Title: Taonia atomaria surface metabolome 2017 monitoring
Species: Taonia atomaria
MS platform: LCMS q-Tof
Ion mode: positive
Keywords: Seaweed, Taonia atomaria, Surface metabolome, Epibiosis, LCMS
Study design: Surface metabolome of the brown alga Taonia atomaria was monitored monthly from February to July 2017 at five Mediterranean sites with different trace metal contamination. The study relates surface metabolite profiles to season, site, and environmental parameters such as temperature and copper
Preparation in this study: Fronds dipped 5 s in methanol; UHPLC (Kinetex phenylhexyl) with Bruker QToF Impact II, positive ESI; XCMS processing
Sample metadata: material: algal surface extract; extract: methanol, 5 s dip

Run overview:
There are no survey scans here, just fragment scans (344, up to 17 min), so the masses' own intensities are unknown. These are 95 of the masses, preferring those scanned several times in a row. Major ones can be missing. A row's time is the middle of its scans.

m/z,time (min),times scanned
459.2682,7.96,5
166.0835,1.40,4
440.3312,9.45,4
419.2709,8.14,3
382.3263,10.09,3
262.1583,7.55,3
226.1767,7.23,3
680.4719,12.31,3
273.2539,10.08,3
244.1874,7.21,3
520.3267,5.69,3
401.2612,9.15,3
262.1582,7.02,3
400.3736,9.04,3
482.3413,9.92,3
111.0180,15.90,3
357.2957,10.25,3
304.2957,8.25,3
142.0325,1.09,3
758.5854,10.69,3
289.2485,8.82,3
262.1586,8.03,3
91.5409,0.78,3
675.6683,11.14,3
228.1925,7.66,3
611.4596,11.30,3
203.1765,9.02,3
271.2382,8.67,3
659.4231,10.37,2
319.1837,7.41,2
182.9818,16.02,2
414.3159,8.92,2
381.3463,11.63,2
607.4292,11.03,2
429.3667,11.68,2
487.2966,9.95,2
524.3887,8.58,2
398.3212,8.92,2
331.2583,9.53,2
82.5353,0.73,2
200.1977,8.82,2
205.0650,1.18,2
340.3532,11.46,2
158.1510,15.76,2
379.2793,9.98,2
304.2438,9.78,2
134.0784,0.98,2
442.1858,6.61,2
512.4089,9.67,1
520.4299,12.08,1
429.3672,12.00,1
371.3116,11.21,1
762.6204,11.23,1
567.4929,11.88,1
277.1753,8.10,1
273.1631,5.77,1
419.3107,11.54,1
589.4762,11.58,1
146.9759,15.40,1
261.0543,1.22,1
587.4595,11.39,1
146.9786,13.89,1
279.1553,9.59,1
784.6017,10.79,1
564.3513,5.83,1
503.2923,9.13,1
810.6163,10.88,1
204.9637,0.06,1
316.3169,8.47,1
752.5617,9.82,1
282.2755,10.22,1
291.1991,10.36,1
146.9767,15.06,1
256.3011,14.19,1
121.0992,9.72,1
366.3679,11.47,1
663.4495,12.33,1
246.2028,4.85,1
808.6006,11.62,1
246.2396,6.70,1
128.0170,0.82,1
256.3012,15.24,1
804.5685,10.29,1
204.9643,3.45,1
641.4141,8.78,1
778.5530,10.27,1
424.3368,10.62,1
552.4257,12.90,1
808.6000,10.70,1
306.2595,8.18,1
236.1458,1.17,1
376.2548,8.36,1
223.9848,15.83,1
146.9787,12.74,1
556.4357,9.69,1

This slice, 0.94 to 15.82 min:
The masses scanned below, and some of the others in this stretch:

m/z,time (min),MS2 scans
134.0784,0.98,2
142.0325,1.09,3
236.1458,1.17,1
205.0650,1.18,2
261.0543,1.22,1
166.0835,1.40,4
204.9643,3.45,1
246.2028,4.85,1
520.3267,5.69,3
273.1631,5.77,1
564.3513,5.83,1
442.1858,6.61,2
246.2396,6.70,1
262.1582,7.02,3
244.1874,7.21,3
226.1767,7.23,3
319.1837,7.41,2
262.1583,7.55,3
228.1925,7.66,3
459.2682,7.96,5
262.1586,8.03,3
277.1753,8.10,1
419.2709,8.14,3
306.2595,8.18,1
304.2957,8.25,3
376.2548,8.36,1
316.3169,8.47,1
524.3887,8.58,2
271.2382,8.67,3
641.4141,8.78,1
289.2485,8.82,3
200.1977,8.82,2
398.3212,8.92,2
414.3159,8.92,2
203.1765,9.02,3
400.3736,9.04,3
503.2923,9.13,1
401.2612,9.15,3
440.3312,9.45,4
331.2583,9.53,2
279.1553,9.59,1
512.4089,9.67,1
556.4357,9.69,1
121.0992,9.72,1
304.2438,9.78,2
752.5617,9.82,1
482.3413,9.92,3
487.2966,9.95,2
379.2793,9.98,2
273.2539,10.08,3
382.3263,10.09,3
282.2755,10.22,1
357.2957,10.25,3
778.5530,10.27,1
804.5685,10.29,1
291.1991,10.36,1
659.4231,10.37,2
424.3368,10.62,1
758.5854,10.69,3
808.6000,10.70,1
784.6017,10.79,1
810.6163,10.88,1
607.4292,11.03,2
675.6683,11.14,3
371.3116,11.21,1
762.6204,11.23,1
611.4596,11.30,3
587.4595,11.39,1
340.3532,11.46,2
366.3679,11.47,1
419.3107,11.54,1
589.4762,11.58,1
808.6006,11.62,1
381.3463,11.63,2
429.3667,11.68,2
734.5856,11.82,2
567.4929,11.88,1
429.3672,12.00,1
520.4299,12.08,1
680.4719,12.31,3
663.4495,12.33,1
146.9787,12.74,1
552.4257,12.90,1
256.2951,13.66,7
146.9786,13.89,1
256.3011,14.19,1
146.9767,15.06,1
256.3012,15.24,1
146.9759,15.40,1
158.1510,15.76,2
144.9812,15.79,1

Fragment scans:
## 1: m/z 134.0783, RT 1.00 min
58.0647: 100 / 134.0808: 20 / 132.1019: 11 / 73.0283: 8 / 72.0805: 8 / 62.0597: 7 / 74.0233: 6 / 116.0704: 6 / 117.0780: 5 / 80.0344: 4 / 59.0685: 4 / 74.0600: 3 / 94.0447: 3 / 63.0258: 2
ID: Ion C5H12NO3+, likely [M+H]+ of C5H11NO3; structure open.
Fragment ions:
58.0647 C3H8N+
62.0597 C2H8NO+
72.0805 C4H10N+
73.0283 C3H5O2+
74.0233 C2H4NO2+
80.0344 CH6NO3+
116.0704 C5H10NO2+
134.0808 precursor

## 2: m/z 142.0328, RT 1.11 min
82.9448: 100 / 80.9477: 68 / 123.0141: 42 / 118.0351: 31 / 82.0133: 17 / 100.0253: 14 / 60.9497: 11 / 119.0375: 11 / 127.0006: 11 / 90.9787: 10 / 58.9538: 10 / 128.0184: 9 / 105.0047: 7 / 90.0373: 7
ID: Precursor loses C2H4O2 to 82.0133.

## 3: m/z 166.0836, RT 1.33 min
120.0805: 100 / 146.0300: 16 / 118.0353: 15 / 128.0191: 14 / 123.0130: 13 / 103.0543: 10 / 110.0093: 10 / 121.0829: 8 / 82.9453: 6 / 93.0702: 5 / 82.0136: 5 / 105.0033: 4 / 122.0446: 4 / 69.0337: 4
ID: Ion C9H12NO2+, likely [M+H]+ of C9H11NO2; structure open.
Fragment ions:
69.0337 C4H5O+
93.0702 C7H9+
103.0543 C8H7+
120.0805 C8H10N+

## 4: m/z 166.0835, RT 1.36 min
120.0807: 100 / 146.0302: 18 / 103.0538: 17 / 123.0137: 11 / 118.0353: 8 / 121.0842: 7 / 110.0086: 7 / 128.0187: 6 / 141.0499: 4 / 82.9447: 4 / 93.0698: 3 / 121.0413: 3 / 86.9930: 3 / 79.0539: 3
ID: Ion C9H12NO2+, likely [M+H]+ of C9H11NO2; structure open.
Fragment ions:
103.0538 C8H7+
120.0807 C8H10N+

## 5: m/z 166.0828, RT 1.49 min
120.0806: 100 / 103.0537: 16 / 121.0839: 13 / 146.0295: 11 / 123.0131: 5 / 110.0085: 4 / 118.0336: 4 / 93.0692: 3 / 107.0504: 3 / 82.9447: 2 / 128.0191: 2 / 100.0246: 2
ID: Ion C9H12NO2+, likely [M+H]+ of C9H11NO2; structure open.
Fragment ions:
103.0537 C8H7+
120.0806 C8H10N+

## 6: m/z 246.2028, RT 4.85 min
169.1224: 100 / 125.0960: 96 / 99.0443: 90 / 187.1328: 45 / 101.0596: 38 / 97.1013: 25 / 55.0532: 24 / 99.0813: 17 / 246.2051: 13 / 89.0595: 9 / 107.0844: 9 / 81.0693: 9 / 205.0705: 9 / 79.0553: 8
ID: Tentative composition C13H28NO3+.
Fragment ions:
55.0532 C4H7+
81.0693 C6H9+
97.1013 C7H13+
99.0443 C5H7O2+
99.0813 C6H11O+
101.0596 C5H9O2+
125.0960 C8H13O+
169.1224 C10H17O2+
187.1328 C10H19O3+
246.2051 precursor

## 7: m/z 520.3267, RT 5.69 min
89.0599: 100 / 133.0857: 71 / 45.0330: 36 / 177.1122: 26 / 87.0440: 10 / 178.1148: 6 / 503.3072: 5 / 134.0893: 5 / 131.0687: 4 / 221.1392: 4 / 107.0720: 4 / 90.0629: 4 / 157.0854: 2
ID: undecaethylene glycol, OCCOCCOCCOCCOCCOCCOCCOCCOCCOCCOCCO; C22H46O12, [M+NH4]+. No standard was run. Class: Organooxygen compounds.
Fragment ions:
45.0330 C2H5O+
87.0440 C4H7O2+
89.0599 C4H9O2+
133.0857 C6H13O3+
177.1122 C8H17O4+
221.1392 C10H21O5+
503.3072 C22H47O12+
Chance of each structure for C22H46O12 [M+NH4]+:
undecaethylene glycol, OCCOCCOCCOCCOCCOCCOCCOCCOCCOCCOCCO: 0.94
something else: 0.06

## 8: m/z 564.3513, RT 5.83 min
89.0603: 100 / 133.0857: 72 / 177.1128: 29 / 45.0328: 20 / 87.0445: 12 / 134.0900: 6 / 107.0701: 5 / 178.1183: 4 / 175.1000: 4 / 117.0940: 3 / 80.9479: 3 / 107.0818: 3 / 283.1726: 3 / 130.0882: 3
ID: dodecaethylene glycol, OCCOCCOCCOCCOCCOCCOCCOCCOCCOCCOCCOCCO; C24H50O13, [M+NH4]+. No standard was run. Class: Organooxygen compounds.
Fragment ions:
45.0328 C2H5O+
87.0445 C4H7O2+
89.0603 C4H9O2+
107.0701 C4H11O3+
133.0857 C6H13O3+
177.1128 C8H17O4+
Chance of each structure for C24H50O13 [M+NH4]+:
dodecaethylene glycol, OCCOCCOCCOCCOCCOCCOCCOCCOCCOCCOCCOCCO: 0.94
something else: 0.06

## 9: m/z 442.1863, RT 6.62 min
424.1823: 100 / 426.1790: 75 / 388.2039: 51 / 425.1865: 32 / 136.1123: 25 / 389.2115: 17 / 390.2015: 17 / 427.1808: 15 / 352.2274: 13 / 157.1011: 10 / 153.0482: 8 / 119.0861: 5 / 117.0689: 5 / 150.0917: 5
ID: Low-mass fragments fit 157.1011 C12H13+, 136.1123 C9H14N+, 119.0861 C9H11+.

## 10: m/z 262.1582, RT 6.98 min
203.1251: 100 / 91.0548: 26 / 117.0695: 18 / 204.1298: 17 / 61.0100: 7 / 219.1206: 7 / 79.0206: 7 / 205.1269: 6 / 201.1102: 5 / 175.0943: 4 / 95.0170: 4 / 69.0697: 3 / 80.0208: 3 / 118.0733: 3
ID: Low-mass fragments fit 117.0695 C9H9+, 91.0548 C7H7+.

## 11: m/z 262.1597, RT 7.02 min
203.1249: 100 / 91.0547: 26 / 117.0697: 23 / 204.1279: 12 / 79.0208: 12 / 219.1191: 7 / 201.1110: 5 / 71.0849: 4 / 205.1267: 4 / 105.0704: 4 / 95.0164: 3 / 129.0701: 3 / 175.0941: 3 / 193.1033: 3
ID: Low-mass fragments fit 117.0697 C9H9+, 91.0547 C7H7+.

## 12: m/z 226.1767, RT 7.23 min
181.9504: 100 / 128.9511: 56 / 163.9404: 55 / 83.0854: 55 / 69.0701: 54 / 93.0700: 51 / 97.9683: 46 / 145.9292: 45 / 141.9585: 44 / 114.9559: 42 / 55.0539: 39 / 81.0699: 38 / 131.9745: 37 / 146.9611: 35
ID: No confident match or formula.

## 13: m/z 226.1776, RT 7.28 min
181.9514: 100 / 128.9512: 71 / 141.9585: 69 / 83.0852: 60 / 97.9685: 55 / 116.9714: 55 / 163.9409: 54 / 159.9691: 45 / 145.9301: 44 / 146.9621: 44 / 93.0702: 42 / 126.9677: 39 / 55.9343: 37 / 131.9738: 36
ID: Tentative composition C13H24NO2+. Another ion of the same compound would help confirm this. Some main peaks are unassigned, so the spectrum may be mixed.

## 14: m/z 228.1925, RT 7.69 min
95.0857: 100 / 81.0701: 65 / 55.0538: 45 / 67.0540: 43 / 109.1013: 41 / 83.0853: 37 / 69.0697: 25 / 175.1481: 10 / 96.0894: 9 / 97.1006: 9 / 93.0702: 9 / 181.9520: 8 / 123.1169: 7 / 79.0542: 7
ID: Composition C13H26NO2+; not identified further.
Fragment ions:
55.0538 C4H7+
67.0540 C5H7+
69.0697 C5H9+
79.0542 C6H7+
81.0701 C6H9+
83.0853 C6H11+
93.0702 C7H9+
95.0857 C7H11+
97.1006 C7H13+
109.1013 C8H13+
123.1169 C9H15+
175.1481 C13H19+

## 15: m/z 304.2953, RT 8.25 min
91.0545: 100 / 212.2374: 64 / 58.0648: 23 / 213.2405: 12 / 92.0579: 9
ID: [M]+ of C21H38N: Benzododecinium, CCCCCCCCCCCC[N+](C)(C)Cc1ccccc1, or an isomer much like it. Class: Benzene and substituted derivatives.
Fragment ions:
58.0648 C3H8N+
91.0545 C7H7+
212.2374 C14H30N+

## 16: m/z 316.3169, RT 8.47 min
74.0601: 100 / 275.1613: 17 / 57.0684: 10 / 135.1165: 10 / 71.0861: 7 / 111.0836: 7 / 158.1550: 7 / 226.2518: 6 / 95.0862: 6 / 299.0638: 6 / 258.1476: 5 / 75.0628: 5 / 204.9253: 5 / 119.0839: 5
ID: Ranked ion formulas (unconfirmed): C19H42NO2+ 0.22. Low-mass fragments fit 95.0862 C7H11+, 74.0601 C3H8NO+, 71.0861 C5H11+.

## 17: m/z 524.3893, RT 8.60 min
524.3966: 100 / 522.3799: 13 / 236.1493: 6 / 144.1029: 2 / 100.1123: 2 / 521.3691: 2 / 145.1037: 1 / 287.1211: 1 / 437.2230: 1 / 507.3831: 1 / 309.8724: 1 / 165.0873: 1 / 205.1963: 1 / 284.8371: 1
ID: lyso-DGTS or lyso-DGTA betaine lipid; LDGTS 20:3; C30H53NO6; [M+H]+. Double-bond position and branching are not determined.
Fragment ions:
100.1123 C6H14N+
236.1493 C10H22NO5+
524.3966 precursor

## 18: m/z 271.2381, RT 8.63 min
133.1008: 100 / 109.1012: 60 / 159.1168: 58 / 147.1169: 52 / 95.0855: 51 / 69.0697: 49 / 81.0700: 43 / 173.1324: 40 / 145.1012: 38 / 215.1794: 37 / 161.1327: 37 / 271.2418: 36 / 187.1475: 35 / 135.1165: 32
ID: Composition C20H31+; not identified further.
Fragment ions:
69.0697 C5H9+
81.0700 C6H9+
95.0855 C7H11+
109.1012 C8H13+
133.1008 C10H13+
135.1165 C10H15+
145.1012 C11H13+
147.1169 C11H15+
159.1168 C12H15+
161.1327 C12H17+
173.1324 C13H17+
187.1475 C14H19+
215.1794 C16H23+
271.2418 precursor

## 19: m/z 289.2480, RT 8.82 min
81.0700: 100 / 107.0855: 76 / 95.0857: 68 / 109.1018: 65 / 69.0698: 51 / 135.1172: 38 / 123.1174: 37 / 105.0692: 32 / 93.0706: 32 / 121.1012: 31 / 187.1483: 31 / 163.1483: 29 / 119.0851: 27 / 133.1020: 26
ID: Composition C20H33O+; not identified further.
Fragment ions:
69.0698 C5H9+
81.0700 C6H9+
93.0706 C7H9+
95.0857 C7H11+
105.0692 C8H9+
107.0855 C8H11+
109.1018 C8H13+
119.0851 C9H11+
121.1012 C9H13+
123.1174 C9H15+
133.1020 C10H13+
135.1172 C10H15+
163.1483 C12H19+
187.1483 C14H19+

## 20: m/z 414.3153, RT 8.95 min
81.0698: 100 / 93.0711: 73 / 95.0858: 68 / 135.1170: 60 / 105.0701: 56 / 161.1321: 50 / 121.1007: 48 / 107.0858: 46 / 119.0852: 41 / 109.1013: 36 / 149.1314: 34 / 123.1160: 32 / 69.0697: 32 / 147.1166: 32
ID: Ion C23H44NO5+, likely [M+NH4]+ of C23H40O5; structure open. Class: Prenol lipids.
Fragment ions:
69.0697 C5H9+
81.0698 C6H9+
95.0858 C7H11+
105.0701 C8H9+
107.0858 C8H11+
109.1013 C8H13+
119.0852 C9H11+
121.1007 C9H13+
123.1160 C9H15+
135.1170 C10H15+
147.1166 C11H15+
149.1314 C11H17+
161.1321 C12H17+

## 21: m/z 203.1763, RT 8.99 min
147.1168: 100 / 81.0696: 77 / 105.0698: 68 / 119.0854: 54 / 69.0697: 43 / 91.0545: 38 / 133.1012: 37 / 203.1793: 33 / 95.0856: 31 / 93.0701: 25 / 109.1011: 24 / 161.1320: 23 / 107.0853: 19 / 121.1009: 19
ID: Composition C15H23+; not identified further.
Fragment ions:
69.0697 C5H9+
81.0696 C6H9+
91.0545 C7H7+
93.0701 C7H9+
95.0856 C7H11+
105.0698 C8H9+
107.0853 C8H11+
109.1011 C8H13+
119.0854 C9H11+
121.1009 C9H13+
133.1012 C10H13+
147.1168 C11H15+
161.1320 C12H17+
203.1793 precursor

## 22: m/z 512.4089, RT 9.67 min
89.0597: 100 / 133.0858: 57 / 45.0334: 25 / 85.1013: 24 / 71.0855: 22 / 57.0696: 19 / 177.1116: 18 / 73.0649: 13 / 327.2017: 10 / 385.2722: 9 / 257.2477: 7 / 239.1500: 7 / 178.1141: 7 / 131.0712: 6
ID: Ion C26H58NO8+, likely [M+NH4]+ of C26H54O8; structure open. Class: Organooxygen compounds.
Fragment ions:
45.0334 C2H5O+
57.0696 C4H9+
71.0855 C5H11+
73.0649 C4H9O+
85.1013 C6H13+
89.0597 C4H9O2+
133.0858 C6H13O3+
177.1116 C8H17O4+
239.1500 C10H23O6+
257.2477 C16H33O2+
327.2017 C14H31O8+
Chance of each structure for C26H54O8 [M+NH4]+:
Dodecylheptaglycol, CCCCCCCCCCCCOCCOCCOCCOCCOCCOCCOCCO: 0.53
something else: 0.47

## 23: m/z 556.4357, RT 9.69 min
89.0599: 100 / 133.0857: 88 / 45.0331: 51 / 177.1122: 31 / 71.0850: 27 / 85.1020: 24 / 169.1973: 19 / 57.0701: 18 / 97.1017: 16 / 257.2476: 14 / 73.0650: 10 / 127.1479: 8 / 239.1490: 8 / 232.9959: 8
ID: Tentatively Octaethylene glycol monododecyl ether, CCCCCCCCCCCCOCCOCCOCCOCCOCCOCCOCCOCCO or a related isomer (C28H58O9, [M+NH4]+). Class: Organooxygen compounds.
Fragment ions:
45.0331 C2H5O+
57.0701 C4H9+
71.0850 C5H11+
73.0650 C4H9O+
85.1020 C6H13+
89.0599 C4H9O2+
97.1017 C7H13+
127.1479 C9H19+
133.0857 C6H13O3+
177.1122 C8H17O4+
239.1490 C10H23O6+
257.2476 C16H33O2+

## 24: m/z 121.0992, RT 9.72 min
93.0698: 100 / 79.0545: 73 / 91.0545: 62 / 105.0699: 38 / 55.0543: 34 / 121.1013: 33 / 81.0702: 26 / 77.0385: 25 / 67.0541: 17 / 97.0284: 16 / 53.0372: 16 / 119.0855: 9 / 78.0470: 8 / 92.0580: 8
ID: Composition C9H13+; not identified further.
Fragment ions:
55.0543 C4H7+
67.0541 C5H7+
77.0385 C6H5+
79.0545 C6H7+
81.0702 C6H9+
91.0545 C7H7+
93.0698 C7H9+
105.0699 C8H9+
121.1013 precursor

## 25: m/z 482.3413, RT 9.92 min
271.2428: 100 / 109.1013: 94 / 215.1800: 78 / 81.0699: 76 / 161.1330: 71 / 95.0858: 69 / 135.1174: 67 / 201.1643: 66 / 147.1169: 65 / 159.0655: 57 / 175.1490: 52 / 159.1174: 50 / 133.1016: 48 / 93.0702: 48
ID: Ion C27H48NO6+, likely [M+NH4]+ of C27H44O6; structure open. Class: Prenol lipids.
Fragment ions:
81.0699 C6H9+
93.0702 C7H9+
95.0858 C7H11+
109.1013 C8H13+
133.1016 C10H13+
135.1174 C10H15+
147.1169 C11H15+
159.0655 C7H11O4+
159.1174 C12H15+
161.1330 C12H17+
175.1490 C13H19+
201.1643 C15H21+
215.1800 C16H23+
271.2428 C20H31+

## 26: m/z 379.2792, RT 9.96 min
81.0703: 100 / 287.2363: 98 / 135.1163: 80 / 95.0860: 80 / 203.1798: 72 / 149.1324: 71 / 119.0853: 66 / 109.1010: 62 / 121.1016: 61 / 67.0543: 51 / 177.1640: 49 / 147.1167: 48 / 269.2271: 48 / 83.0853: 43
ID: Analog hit: MG 18:3 | [M+H]+ | delta +26.0157 | +C2H2. Formula C23H38O4, [M+H]+. The formula is firmer than the structure.
Fragment ions:
67.0543 C5H7+
81.0703 C6H9+
83.0853 C6H11+
95.0860 C7H11+
109.1010 C8H13+
119.0853 C9H11+
121.1016 C9H13+
135.1163 C10H15+
147.1167 C11H15+
149.1324 C11H17+
177.1640 C13H21+
203.1798 C15H23+
269.2271 C20H29+
287.2363 C20H31O+

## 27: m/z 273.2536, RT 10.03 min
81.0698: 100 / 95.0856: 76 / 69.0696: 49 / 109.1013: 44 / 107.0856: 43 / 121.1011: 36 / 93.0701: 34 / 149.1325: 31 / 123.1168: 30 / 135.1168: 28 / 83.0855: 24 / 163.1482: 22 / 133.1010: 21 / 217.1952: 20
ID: Composition C20H33+; not identified further.
Fragment ions:
69.0696 C5H9+
81.0698 C6H9+
83.0855 C6H11+
93.0701 C7H9+
95.0856 C7H11+
107.0856 C8H11+
109.1013 C8H13+
121.1011 C9H13+
123.1168 C9H15+
133.1010 C10H13+
135.1168 C10H15+
149.1325 C11H17+
163.1482 C12H19+
217.1952 C16H25+

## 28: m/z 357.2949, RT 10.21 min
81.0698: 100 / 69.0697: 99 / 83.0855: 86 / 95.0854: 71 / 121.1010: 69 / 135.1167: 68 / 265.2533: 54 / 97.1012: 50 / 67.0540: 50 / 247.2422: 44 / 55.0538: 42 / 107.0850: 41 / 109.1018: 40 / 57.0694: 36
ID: Ion C21H41O4+, likely [M+H]+ of C21H40O4; structure open. Class: Glycerolipids.
Fragment ions:
55.0538 C4H7+
57.0694 C4H9+
67.0540 C5H7+
69.0697 C5H9+
81.0698 C6H9+
83.0855 C6H11+
95.0854 C7H11+
97.1012 C7H13+
107.0850 C8H11+
109.1018 C8H13+
121.1010 C9H13+
135.1167 C10H15+
247.2422 C18H31+
265.2533 C18H33O+

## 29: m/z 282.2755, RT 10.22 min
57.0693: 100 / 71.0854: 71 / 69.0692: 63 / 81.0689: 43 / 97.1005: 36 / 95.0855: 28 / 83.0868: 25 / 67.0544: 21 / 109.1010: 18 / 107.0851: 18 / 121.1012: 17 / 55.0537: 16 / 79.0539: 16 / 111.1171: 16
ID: Composition C18H36NO+; not identified further.
Fragment ions:
55.0537 C4H7+
57.0693 C4H9+
67.0544 C5H7+
69.0692 C5H9+
71.0854 C5H11+
79.0539 C6H7+
81.0689 C6H9+
95.0855 C7H11+
97.1005 C7H13+
107.0851 C8H11+
109.1010 C8H13+
111.1171 C8H15+
121.1012 C9H13+

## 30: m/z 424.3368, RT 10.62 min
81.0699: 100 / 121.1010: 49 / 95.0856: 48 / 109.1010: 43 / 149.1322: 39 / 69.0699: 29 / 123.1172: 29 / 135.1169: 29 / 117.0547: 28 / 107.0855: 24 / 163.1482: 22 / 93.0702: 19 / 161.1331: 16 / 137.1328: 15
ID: Ion C25H46NO4+, likely [M+NH4]+ of C25H42O4; structure open.
Fragment ions:
69.0699 C5H9+
81.0699 C6H9+
93.0702 C7H9+
95.0856 C7H11+
107.0855 C8H11+
109.1010 C8H13+
117.0547 C5H9O3+
121.1010 C9H13+
123.1172 C9H15+
135.1169 C10H15+
137.1328 C10H17+
149.1322 C11H17+
161.1331 C12H17+
163.1482 C12H19+

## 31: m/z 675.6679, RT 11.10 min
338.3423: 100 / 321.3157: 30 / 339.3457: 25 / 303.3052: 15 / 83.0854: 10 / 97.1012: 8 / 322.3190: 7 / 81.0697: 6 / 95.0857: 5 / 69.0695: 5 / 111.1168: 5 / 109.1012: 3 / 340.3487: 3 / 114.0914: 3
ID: Composition C44H87N2O2+; not identified further. Class: Fatty Acyls.
Fragment ions:
69.0695 C5H9+
81.0697 C6H9+
83.0854 C6H11+
95.0857 C7H11+
97.1012 C7H13+
111.1168 C8H15+
303.3052 C22H39+
321.3157 C22H41O+
338.3423 C22H44NO+

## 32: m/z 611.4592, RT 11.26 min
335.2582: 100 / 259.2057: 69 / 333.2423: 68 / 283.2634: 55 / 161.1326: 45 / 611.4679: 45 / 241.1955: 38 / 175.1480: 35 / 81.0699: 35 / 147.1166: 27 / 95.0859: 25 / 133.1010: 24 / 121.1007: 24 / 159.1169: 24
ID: Composition C39H63O5+; not identified further.
Fragment ions:
81.0699 C6H9+
95.0859 C7H11+
121.1007 C9H13+
133.1010 C10H13+
147.1166 C11H15+
159.1169 C12H15+
161.1326 C12H17+
175.1480 C13H19+
241.1955 C18H25+
259.2057 C18H27O+
283.2634 C18H35O2+
333.2423 C21H33O3+
335.2582 C21H35O3+
611.4679 precursor

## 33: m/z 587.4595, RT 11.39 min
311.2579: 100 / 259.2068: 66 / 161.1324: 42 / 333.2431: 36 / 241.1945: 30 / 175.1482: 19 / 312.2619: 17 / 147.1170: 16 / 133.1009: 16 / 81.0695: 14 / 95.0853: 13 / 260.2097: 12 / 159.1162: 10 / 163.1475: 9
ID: Tentative composition C37H63O5+.
Fragment ions:
81.0695 C6H9+
95.0853 C7H11+
133.1009 C10H13+
147.1170 C11H15+
159.1162 C12H15+
161.1324 C12H17+
163.1475 C12H19+
175.1482 C13H19+
241.1945 C18H25+
259.2068 C18H27O+
311.2579 C19H35O3+
333.2431 C21H33O3+

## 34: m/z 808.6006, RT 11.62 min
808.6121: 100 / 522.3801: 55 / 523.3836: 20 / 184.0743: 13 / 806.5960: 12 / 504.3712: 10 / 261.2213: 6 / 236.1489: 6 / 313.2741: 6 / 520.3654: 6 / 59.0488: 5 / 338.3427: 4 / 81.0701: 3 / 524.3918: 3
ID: Lipid: DGTS 40:8 (C50H81NO7, [M+H]+). Only the total of carbons and double bonds is known.
Fragment ions:
59.0488 C3H7O+
81.0701 C6H9+
236.1489 C10H22NO5+
261.2213 C18H29O+
313.2741 C19H37O3+
338.3427 C22H44NO+
520.3654 C30H50NO6+
522.3801 C30H52NO6+
524.3918 C30H54NO6+
808.6121 precursor

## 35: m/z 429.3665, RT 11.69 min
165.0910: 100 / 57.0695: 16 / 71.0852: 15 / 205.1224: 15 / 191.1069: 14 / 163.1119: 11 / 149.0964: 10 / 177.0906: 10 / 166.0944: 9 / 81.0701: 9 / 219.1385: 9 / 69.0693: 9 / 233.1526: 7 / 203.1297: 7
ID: Composition C29H49O2+; not identified further. Class: Prenol lipids.
Fragment ions:
57.0695 C4H9+
69.0693 C5H9+
71.0852 C5H11+
81.0701 C6H9+
149.0964 C10H13O+
163.1119 C11H15O+
165.0910 C10H13O2+
177.0906 C11H13O2+
191.1069 C12H15O2+
205.1224 C13H17O2+
219.1385 C14H19O2+
233.1526 C15H21O2+
Chance of each structure:
Cc1c(C)c2c(c(C)c1O)C=CC(C)(CCCC(C)CCCC(C)CCCC(C)C)O2 as [M+H]+: 0.12
Tocopherylquinone, CC1=C(C)C(=O)C(CCC(C)(O)CCCC(C)CCCC(C)CCCC(C)C)=C(C)C1=O as [M+H-H2O]+: 0.09
Cc1c(C)c2c(c(C)c1O)CCC(C)(CCCC(C)CCCC(C)CCCC(C)(C)O)O2 as [M+H-H2O]+: 0.04
13-hydroxy-alpha-tocopherol, Cc1c(C)c2c(c(C)c1O)CCC(C)(CCCC(C)CCCC(C)CCCC(C)CO)O2 as [M+H-H2O]+: 0.03
something else: 0.72

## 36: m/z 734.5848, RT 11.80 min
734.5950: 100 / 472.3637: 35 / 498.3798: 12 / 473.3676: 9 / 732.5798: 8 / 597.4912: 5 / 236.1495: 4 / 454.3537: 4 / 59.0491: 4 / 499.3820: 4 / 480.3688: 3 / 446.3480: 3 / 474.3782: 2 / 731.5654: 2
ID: Lipid: DGTS 34:3 (C44H79NO7, [M+H]+). Sum composition; the individual chains are not resolved.
Fragment ions:
59.0491 C3H7O+
236.1495 C10H22NO5+
446.3480 C24H48NO6+
454.3537 C26H48NO5+
472.3637 C26H50NO6+
474.3782 C26H52NO6+
480.3688 C28H50NO5+
498.3798 C28H52NO6+
734.5950 precursor

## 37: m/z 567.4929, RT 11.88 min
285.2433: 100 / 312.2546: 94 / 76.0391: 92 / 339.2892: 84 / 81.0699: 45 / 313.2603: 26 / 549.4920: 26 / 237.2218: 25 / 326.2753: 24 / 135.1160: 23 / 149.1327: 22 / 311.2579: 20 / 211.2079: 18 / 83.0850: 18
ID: Low-mass fragments fit 149.1327 C11H17+, 135.1160 C10H15+, 83.0850 C6H11+, 81.0699 C6H9+, 76.0391 C2H6NO2+.

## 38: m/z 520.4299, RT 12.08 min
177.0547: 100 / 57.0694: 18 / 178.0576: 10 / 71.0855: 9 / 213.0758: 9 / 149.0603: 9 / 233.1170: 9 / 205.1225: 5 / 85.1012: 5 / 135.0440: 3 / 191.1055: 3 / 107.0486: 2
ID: Ion C32H58NO4+, likely [M+NH4]+ of C32H54O4; structure open.
Fragment ions:
57.0694 C4H9+
71.0855 C5H11+
85.1012 C6H13+
149.0603 C9H9O2+
177.0547 C10H9O3+
205.1225 C13H17O2+
233.1170 C14H17O3+

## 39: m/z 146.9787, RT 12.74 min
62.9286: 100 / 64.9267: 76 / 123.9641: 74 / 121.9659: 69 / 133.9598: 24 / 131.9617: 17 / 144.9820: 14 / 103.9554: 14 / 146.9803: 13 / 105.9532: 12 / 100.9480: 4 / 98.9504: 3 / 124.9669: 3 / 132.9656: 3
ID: Likely inorganic or metal-containing ion.

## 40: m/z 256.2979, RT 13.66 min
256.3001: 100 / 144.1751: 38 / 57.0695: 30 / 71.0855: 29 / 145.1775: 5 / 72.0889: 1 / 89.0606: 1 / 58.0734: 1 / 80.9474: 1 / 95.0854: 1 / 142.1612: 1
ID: Composition C17H38N+; not identified further.
Fragment ions:
57.0695 C4H9+
71.0855 C5H11+
144.1751 C9H22N+
256.3001 precursor

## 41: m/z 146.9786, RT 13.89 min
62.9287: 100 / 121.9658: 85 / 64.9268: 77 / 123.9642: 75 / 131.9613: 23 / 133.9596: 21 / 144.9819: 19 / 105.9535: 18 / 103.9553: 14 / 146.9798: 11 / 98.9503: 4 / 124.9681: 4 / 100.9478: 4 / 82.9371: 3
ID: Likely inorganic or metal-containing ion.

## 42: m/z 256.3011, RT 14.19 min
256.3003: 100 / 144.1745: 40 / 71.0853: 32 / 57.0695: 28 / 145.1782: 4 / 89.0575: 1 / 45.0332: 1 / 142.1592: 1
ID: Low-mass fragments fit 144.1745 C9H22N+, 71.0853 C5H11+, 57.0695 C4H9+.

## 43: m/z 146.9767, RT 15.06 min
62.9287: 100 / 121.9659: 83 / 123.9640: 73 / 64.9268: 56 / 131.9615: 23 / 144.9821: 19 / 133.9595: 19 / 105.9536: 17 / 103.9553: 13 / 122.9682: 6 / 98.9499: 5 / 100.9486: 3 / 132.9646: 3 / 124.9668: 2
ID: Likely inorganic or metal-containing ion.

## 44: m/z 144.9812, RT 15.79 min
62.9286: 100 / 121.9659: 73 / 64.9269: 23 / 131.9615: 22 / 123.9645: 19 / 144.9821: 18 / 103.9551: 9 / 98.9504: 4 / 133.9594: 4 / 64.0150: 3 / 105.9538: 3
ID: Likely inorganic or metal-containing ion.

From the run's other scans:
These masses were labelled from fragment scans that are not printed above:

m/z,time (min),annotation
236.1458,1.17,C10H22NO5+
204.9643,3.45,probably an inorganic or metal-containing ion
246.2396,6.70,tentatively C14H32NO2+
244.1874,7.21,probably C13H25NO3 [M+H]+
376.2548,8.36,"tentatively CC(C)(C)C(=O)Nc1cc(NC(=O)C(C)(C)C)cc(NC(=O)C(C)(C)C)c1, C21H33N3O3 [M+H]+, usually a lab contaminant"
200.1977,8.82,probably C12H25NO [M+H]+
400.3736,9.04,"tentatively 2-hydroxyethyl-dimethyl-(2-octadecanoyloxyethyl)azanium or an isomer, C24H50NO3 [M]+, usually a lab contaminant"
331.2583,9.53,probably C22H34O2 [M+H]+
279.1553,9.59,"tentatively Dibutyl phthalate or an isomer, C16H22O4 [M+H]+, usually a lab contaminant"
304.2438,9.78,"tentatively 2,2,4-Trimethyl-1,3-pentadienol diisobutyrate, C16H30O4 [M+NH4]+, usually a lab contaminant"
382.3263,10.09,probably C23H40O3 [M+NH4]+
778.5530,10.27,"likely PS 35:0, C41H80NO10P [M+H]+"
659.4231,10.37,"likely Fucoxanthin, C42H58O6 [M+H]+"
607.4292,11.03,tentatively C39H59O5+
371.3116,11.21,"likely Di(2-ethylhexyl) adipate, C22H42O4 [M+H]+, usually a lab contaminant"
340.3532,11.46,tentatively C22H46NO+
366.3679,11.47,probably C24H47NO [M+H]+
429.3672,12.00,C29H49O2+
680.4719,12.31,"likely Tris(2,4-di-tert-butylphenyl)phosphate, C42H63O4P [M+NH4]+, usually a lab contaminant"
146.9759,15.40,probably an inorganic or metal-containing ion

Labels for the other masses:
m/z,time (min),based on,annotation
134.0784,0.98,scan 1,probably C5H11NO3 [M+H]+
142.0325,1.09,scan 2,no label
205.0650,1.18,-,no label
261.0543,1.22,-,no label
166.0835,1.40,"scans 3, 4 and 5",probably C9H11NO2 [M+H]+
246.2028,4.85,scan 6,tentatively C13H28NO3+
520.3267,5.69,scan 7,"undecaethylene glycol, C22H46O12 [M+NH4]+, usually a lab contaminant"
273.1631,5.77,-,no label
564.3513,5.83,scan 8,"dodecaethylene glycol, C24H50O13 [M+NH4]+, usually a lab contaminant"
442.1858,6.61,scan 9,no label
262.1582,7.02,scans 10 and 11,no label
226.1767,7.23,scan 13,tentatively C13H24NO2+ (the spectrum may be mixed)
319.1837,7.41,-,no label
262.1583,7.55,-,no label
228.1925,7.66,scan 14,C13H26NO2+
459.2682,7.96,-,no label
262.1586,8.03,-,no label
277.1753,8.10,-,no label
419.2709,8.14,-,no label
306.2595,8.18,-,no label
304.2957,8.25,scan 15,"Benzododecinium or an isomer, C21H38N [M]+, usually a lab contaminant"
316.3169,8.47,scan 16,no label
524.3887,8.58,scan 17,"LDGTS 20:3, C30H53NO6 [M+H]+"
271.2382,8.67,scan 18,C20H31+
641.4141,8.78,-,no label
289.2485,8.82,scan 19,C20H33O+
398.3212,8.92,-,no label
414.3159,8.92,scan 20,probably C23H40O5 [M+NH4]+
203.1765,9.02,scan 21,C15H23+
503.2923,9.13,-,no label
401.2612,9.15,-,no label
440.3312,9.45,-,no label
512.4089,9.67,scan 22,probably C26H54O8 [M+NH4]+
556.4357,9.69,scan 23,"tentatively Octaethylene glycol monododecyl ether or an isomer, C28H58O9 [M+NH4]+, usually a lab contaminant"
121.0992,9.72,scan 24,C9H13+
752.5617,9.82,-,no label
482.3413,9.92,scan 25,probably C27H44O6 [M+NH4]+
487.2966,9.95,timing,probably [M+Na]+ of the molecule that gives 482.3413 (C27H44O6)
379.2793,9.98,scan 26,probably C23H38O4 [M+H]+
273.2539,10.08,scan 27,C20H33+
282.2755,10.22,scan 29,C18H36NO+
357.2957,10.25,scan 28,probably C21H40O4 [M+H]+
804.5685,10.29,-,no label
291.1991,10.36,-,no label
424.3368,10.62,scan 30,probably C25H42O4 [M+NH4]+
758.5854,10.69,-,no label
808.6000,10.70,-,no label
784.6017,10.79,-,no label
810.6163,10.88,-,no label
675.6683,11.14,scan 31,C44H87N2O2+
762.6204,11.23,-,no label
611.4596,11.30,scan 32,C39H63O5+
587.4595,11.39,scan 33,tentatively C37H63O5+
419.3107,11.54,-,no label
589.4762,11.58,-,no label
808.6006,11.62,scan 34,"DGTS 40:8, C50H81NO7 [M+H]+"
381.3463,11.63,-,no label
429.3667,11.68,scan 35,C29H49O2+
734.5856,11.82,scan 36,"DGTS 34:3, C44H79NO7 [M+H]+"
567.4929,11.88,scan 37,no label
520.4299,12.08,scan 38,probably C32H54O4 [M+NH4]+
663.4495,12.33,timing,"probably [M+H]+ of the molecule that gives 680.4719 (likely Tris(2,4-di-tert-butylphenyl)phosphate), usually a lab contaminant"
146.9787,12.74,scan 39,probably an inorganic or metal-containing ion
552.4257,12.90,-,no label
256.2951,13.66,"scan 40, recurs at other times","C17H38N+ (perhaps background, or a peak's tail)"
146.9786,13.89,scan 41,probably an inorganic or metal-containing ion
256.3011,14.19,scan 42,no label
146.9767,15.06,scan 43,probably an inorganic or metal-containing ion
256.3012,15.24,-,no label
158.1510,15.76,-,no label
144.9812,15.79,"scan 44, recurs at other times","probably an inorganic or metal-containing ion (perhaps background, or a peak's tail)"

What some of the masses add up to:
- At 9.92 min, 2 masses probably come from one molecule, C27H44O6: 482.3413 [M+NH4]+ and 487.2966 [M+Na]+.
- At 12.31 min, 2 masses probably come from one molecule, likely Tris(2,4-di-tert-butylphenyl)phosphate (C42H63O4P), usually a lab contaminant: 680.4719 [M+NH4]+ and 663.4495 [M+H]+.